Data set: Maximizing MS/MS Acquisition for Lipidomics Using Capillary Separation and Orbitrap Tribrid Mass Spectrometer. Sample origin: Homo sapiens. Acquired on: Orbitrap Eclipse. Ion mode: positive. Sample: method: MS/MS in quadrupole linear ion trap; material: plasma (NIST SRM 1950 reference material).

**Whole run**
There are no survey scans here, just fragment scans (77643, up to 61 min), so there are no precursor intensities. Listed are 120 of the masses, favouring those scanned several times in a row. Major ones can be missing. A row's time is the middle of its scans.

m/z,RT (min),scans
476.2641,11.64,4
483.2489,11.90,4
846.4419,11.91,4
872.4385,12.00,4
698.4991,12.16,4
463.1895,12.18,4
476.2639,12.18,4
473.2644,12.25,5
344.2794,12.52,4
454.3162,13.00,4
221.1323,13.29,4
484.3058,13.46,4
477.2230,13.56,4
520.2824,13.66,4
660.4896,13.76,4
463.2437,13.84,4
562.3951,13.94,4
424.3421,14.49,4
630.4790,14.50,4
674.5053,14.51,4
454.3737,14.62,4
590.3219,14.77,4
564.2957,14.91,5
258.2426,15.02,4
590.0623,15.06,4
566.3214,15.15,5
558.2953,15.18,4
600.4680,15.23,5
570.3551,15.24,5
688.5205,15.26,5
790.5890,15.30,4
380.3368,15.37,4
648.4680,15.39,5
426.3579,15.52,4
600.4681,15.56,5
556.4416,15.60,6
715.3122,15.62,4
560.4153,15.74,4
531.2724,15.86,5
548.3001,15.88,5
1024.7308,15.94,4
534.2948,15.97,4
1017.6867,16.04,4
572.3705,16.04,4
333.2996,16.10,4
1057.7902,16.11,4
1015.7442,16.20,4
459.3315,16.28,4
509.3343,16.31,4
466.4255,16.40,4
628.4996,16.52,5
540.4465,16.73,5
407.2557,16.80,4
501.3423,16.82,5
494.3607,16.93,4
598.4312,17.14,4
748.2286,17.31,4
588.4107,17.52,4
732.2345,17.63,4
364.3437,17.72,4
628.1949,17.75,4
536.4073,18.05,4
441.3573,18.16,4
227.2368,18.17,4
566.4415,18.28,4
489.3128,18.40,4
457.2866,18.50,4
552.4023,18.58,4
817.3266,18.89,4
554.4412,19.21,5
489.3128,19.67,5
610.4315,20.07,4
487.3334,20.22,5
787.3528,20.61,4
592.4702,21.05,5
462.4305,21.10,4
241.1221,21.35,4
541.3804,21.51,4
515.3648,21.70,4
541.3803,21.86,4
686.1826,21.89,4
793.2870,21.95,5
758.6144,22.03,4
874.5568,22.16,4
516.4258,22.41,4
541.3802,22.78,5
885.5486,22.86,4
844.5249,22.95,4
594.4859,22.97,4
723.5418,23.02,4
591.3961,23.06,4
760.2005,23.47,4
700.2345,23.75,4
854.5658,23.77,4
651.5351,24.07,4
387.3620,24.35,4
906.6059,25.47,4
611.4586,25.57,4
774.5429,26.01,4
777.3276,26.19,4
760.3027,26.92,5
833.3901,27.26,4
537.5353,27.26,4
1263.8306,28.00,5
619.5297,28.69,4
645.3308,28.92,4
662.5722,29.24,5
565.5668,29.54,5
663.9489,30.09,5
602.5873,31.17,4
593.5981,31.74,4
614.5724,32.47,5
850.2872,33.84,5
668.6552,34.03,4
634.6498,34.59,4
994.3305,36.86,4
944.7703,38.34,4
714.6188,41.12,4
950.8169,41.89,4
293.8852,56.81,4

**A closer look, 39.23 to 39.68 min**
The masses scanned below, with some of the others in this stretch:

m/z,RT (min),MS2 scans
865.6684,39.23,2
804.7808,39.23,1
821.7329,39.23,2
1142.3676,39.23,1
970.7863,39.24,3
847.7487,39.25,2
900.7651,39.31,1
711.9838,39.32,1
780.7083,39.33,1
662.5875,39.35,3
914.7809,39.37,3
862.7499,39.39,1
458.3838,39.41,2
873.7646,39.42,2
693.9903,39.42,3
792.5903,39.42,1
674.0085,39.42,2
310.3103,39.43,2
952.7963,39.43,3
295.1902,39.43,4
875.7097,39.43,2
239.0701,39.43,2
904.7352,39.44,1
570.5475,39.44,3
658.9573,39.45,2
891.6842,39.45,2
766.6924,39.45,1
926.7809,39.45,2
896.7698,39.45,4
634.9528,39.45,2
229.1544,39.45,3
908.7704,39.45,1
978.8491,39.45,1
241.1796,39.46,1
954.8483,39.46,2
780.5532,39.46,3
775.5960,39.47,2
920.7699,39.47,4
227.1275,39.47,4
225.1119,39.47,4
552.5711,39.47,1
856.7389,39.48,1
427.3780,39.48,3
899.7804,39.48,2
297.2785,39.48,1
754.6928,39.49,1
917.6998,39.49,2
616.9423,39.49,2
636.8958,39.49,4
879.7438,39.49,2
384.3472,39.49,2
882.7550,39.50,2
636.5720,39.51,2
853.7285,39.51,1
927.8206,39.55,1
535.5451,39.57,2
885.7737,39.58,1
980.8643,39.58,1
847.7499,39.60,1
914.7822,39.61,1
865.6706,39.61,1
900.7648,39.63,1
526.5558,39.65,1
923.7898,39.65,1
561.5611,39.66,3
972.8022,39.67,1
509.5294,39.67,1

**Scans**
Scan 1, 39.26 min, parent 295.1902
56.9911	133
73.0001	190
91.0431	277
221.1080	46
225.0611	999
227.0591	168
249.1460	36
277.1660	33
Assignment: Likely siloxane background ion. A better scan would help confirm this. (p = 0.93)

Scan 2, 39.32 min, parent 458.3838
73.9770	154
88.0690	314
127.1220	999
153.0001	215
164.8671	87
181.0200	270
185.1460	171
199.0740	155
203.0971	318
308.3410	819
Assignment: No confident match or formula.

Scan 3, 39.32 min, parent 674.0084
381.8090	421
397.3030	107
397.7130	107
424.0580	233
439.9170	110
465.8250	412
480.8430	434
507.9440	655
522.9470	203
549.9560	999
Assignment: Likely inorganic or metal-containing ion. (p = 0.65)

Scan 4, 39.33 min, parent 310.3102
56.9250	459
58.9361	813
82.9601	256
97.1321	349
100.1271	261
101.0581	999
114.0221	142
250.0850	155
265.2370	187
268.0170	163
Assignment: Ion formula probably C20H40NO+. Some main peaks are unassigned, so the spectrum may be mixed.

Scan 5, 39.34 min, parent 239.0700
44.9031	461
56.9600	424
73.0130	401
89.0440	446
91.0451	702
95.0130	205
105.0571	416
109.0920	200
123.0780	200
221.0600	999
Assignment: Ion formula probably C15H11O3+. Some main peaks are unassigned, so the spectrum may be mixed.

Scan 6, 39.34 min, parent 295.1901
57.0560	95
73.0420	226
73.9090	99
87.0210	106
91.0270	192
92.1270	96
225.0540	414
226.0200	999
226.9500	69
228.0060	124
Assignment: Likely siloxane background ion. A better scan would help confirm this. (p = 0.93)

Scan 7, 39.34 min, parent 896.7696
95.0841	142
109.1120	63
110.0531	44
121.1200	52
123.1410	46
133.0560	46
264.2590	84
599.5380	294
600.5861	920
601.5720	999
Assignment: The ion is C57H102NO6+.

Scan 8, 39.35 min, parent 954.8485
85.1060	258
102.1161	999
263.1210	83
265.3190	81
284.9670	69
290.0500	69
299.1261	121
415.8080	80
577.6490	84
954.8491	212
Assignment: Ion formula probably C61H112NO6+. Some main peaks are unassigned, so the spectrum may be mixed.

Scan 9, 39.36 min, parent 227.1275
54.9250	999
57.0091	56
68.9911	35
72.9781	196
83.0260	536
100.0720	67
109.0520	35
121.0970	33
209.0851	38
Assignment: Ion formula probably C12H19O4+. A better scan would help confirm this. Some main peaks are unassigned, so the spectrum may be mixed.

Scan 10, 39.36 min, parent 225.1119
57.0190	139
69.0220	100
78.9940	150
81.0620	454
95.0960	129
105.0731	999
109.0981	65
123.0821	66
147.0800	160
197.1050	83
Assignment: The ion is C12H17O4+. A better scan would help confirm this.

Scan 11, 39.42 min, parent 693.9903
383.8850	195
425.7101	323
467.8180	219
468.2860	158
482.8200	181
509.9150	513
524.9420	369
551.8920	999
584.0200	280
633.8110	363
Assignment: Likely inorganic or metal-containing ion. (p = 0.65)

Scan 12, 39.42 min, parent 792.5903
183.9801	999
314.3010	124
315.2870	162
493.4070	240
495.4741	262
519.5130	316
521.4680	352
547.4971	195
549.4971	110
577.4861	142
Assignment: Ion formula probably C46H83NO7P+. A better scan would help confirm this.

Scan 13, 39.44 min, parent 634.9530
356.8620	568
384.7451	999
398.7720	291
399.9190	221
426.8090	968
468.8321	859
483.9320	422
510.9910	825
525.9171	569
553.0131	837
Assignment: Likely inorganic or metal-containing ion. (p = 0.65)

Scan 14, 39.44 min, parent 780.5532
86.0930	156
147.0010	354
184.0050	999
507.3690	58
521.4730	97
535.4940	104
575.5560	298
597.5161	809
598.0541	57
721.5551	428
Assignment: Likely the lipid PC 34:2 (C42H80NO8P, [M+Na]+). This ion alone may not settle the call. (p = 0.71)

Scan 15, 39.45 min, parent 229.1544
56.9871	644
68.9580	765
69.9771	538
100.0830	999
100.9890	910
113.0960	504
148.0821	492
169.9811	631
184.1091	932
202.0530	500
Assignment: Ion formula probably C11H21N2O3+. A better scan would help confirm this. Some main peaks are unassigned, so the spectrum may be mixed.

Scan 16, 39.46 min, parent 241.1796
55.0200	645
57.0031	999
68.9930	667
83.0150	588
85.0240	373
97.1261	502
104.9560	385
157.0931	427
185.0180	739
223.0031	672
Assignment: Not annotated.

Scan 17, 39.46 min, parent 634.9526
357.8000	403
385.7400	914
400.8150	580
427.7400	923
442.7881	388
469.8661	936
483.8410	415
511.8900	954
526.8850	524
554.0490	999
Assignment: Likely inorganic or metal-containing ion. (p = 0.65)

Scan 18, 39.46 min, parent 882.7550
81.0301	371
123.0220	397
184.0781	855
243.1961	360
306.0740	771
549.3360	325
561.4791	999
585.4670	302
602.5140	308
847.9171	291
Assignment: Ion formula probably C56H100NO6+.

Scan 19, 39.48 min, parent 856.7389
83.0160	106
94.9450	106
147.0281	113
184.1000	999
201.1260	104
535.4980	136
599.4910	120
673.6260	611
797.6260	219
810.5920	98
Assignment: Ion formula probably C54H98NO6+.

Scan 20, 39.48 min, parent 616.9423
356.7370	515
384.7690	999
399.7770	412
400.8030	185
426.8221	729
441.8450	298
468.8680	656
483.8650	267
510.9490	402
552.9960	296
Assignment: Likely inorganic or metal-containing ion. (p = 0.65)

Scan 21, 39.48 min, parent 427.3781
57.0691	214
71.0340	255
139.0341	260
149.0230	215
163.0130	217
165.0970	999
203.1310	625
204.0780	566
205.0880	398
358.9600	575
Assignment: Ion formula probably C26H51O4+. Some main peaks are unassigned, so the spectrum may be mixed.

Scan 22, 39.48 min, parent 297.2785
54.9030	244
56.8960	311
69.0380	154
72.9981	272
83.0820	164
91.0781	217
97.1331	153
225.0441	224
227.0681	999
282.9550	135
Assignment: Ion formula probably C19H37O2+. Some main peaks are unassigned, so the spectrum may be mixed.

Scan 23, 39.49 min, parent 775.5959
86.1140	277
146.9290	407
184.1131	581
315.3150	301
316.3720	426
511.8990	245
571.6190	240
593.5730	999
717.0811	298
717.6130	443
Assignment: Likely the lipid PC 34:2 (C42H80NO8P, [M+NH4]+).

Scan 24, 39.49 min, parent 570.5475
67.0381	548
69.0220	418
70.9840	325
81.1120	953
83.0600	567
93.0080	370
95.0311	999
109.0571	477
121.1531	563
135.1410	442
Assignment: No confident match or formula.

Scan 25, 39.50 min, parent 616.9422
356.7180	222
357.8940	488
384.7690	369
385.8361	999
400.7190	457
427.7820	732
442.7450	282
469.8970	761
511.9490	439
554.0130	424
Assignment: Likely inorganic or metal-containing ion. (p = 0.65)

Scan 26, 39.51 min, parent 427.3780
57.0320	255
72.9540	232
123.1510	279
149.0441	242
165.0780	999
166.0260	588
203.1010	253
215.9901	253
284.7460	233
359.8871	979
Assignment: Ion formula probably C26H51O4+. A better scan would help confirm this. Some main peaks are unassigned, so the spectrum may be mixed.

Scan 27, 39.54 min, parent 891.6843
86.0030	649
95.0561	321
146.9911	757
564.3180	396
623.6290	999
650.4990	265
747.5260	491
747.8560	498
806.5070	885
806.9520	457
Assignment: Ion formula probably C55H96KO6+. This ion alone may not settle the call.

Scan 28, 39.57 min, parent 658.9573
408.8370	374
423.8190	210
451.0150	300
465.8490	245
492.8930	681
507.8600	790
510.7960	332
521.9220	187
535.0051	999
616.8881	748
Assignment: Likely inorganic or metal-containing ion. (p = 0.65)

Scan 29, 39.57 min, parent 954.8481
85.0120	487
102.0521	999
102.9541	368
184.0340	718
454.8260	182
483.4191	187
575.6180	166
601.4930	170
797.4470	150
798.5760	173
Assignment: Ion formula probably C61H112NO6+.

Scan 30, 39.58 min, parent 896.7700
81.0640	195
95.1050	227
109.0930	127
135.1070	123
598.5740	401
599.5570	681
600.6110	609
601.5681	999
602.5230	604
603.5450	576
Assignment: The ion is C57H102NO6+. (p = 0.97). Likely class: Glycerolipids.
Annotated peaks:
  602.5230 C39H70O4+•
  601.5681 C44H73+
  599.5570 C37H75O5+
  598.5740 C37H76NO4+

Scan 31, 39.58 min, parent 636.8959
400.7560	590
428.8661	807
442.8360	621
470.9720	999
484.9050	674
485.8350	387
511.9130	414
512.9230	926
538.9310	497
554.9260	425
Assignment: Likely inorganic or metal-containing ion. (p = 0.65)

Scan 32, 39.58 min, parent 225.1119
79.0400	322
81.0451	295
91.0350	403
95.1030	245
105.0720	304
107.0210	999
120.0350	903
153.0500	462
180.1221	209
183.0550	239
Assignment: The ion is C12H17O4+. A better scan would help confirm this. Some main peaks are unassigned, so the spectrum may be mixed.

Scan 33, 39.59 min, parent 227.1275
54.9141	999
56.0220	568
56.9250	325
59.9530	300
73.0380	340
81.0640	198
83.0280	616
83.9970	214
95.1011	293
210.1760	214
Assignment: The ion is C12H19O4+. A better scan would help confirm this. Some main peaks are unassigned, so the spectrum may be mixed.

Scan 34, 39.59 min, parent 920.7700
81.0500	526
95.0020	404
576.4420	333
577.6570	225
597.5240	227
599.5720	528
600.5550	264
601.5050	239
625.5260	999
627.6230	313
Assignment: The ion is C59H102NO6+.

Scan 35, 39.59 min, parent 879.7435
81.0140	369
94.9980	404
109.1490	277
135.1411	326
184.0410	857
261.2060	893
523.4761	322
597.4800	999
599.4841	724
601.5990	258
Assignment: Ion formula probably C57H99O6+. Some main peaks are unassigned, so the spectrum may be mixed.

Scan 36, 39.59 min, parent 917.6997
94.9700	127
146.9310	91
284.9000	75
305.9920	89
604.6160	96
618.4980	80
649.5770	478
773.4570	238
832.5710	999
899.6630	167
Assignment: The ion is C57H98KO6+. This ion alone may not settle the call. Some main peaks are unassigned, so the spectrum may be mixed.

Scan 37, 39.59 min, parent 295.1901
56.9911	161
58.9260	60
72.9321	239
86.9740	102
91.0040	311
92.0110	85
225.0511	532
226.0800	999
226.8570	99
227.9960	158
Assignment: Ion formula probably C17H27O4+. This ion alone may not settle the call. Some main peaks are unassigned, so the spectrum may be mixed.

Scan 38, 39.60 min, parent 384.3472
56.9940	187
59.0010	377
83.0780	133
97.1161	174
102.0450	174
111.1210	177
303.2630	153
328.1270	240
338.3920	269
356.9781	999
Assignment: Ion formula probably C23H46NO3+. Some main peaks are unassigned, so the spectrum may be mixed.

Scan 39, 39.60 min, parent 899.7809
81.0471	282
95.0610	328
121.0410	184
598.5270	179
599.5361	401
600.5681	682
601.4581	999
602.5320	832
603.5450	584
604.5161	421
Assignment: Ion formula probably C56H103N2O6+. This ion alone may not settle the call. (p = 0.68).
Annotated peaks:
  604.5161 C37H68N2O4+•
  603.5450 C38H71N2O3+
  602.5320 C35H72NO6+
  601.4581 C36H61N2O5+
  600.5681 C40H74NO2+
  95.0610 C5H7N2+

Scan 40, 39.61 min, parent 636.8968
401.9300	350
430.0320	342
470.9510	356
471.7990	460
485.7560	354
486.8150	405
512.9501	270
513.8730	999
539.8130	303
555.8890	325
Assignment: Likely inorganic or metal-containing ion. (p = 0.65)

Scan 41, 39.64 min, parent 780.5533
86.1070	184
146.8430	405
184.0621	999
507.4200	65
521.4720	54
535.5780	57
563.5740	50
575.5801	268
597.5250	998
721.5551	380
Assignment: Likely formula C42H80NO8P ([M+Na]+, ion C42H80NNaO8P+). (p = 0.83). Likely class: Glycerophospholipids. A better scan would help confirm this.
Annotated peaks:
  563.5740 C38H75O2+
  535.5780 C37H75O+

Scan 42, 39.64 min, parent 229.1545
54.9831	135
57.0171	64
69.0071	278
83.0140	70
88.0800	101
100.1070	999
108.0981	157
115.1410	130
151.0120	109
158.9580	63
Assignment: Ion formula probably C11H21N2O3+. A better scan would help confirm this. Some main peaks are unassigned, so the spectrum may be mixed.

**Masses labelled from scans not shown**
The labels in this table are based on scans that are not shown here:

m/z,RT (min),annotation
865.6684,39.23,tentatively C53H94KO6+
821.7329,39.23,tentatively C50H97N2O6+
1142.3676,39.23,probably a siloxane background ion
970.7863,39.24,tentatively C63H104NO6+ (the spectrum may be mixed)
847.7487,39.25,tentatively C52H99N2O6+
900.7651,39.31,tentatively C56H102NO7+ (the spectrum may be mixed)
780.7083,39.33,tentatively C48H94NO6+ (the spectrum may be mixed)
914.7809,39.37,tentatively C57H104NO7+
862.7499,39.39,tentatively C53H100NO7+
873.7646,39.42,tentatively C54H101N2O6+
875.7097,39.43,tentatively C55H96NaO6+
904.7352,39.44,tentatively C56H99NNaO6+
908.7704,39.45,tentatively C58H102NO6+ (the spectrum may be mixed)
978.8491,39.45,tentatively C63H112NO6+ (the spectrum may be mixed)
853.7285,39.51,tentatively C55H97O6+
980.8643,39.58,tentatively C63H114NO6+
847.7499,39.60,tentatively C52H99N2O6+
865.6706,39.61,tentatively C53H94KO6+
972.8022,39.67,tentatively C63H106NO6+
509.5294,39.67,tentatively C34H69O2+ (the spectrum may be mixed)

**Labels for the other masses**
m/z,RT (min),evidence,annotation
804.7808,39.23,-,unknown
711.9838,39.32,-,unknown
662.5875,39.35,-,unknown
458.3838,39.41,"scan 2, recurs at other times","unknown (perhaps background, or a peak's tail)"
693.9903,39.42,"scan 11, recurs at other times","probably an inorganic or metal-containing ion (perhaps background, or a peak's tail)"
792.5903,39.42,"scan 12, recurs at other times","tentatively C46H83NO7P+ (perhaps background, or a peak's tail)"
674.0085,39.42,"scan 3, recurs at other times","probably an inorganic or metal-containing ion (perhaps background, or a peak's tail)"
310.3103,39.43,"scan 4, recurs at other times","tentatively C20H40NO+ (the spectrum may be mixed) (perhaps background, or a peak's tail)"
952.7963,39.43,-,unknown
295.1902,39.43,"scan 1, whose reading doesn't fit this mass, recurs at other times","unknown (perhaps background, or a peak's tail)"
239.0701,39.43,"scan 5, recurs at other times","tentatively C15H11O3+ (the spectrum may be mixed) (perhaps background, or a peak's tail)"
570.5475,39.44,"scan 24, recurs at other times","unknown (perhaps background, or a peak's tail)"
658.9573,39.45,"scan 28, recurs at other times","probably an inorganic or metal-containing ion (perhaps background, or a peak's tail)"
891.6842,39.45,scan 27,tentatively C55H96KO6+
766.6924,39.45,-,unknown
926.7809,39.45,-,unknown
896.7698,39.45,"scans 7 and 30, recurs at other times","probably C57H102NO6+ (perhaps background, or a peak's tail)"
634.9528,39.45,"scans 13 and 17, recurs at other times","probably an inorganic or metal-containing ion (perhaps background, or a peak's tail)"
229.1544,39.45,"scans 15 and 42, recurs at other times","tentatively C11H21N2O3+ (the spectrum may be mixed) (perhaps background, or a peak's tail)"
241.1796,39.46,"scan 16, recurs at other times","unknown (perhaps background, or a peak's tail)"
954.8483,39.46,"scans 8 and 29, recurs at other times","tentatively C61H112NO6+ (the spectrum may be mixed) (perhaps background, or a peak's tail)"
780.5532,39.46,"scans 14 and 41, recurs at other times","likely PC 34:2, C42H80NO8P [M+Na]+ (perhaps background, or a peak's tail)"
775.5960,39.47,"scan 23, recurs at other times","likely PC 34:2, C42H80NO8P [M+NH4]+ (perhaps background, or a peak's tail)"
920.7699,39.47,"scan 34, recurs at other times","probably C59H102NO6+ (perhaps background, or a peak's tail)"
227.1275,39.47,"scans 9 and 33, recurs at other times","tentatively C12H19O4+ (the spectrum may be mixed) (perhaps background, or a peak's tail)"
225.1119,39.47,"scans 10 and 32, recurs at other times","probably C12H17O4+ (perhaps background, or a peak's tail)"
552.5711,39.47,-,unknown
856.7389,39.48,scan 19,tentatively C54H98NO6+
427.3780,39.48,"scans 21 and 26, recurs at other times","tentatively C26H51O4+ (the spectrum may be mixed) (perhaps background, or a peak's tail)"
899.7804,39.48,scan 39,tentatively C56H103N2O6+
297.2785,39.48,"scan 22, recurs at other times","tentatively C19H37O2+ (the spectrum may be mixed) (perhaps background, or a peak's tail)"
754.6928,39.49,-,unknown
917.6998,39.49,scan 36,probably C57H98KO6+ (the spectrum may be mixed)
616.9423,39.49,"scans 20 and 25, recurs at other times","probably an inorganic or metal-containing ion (perhaps background, or a peak's tail)"
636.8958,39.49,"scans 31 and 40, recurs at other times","probably an inorganic or metal-containing ion (perhaps background, or a peak's tail)"
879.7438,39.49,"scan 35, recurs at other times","tentatively C57H99O6+ (the spectrum may be mixed) (perhaps background, or a peak's tail)"
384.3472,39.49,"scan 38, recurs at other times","tentatively C23H46NO3+ (the spectrum may be mixed) (perhaps background, or a peak's tail)"
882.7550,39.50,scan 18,tentatively C56H100NO6+
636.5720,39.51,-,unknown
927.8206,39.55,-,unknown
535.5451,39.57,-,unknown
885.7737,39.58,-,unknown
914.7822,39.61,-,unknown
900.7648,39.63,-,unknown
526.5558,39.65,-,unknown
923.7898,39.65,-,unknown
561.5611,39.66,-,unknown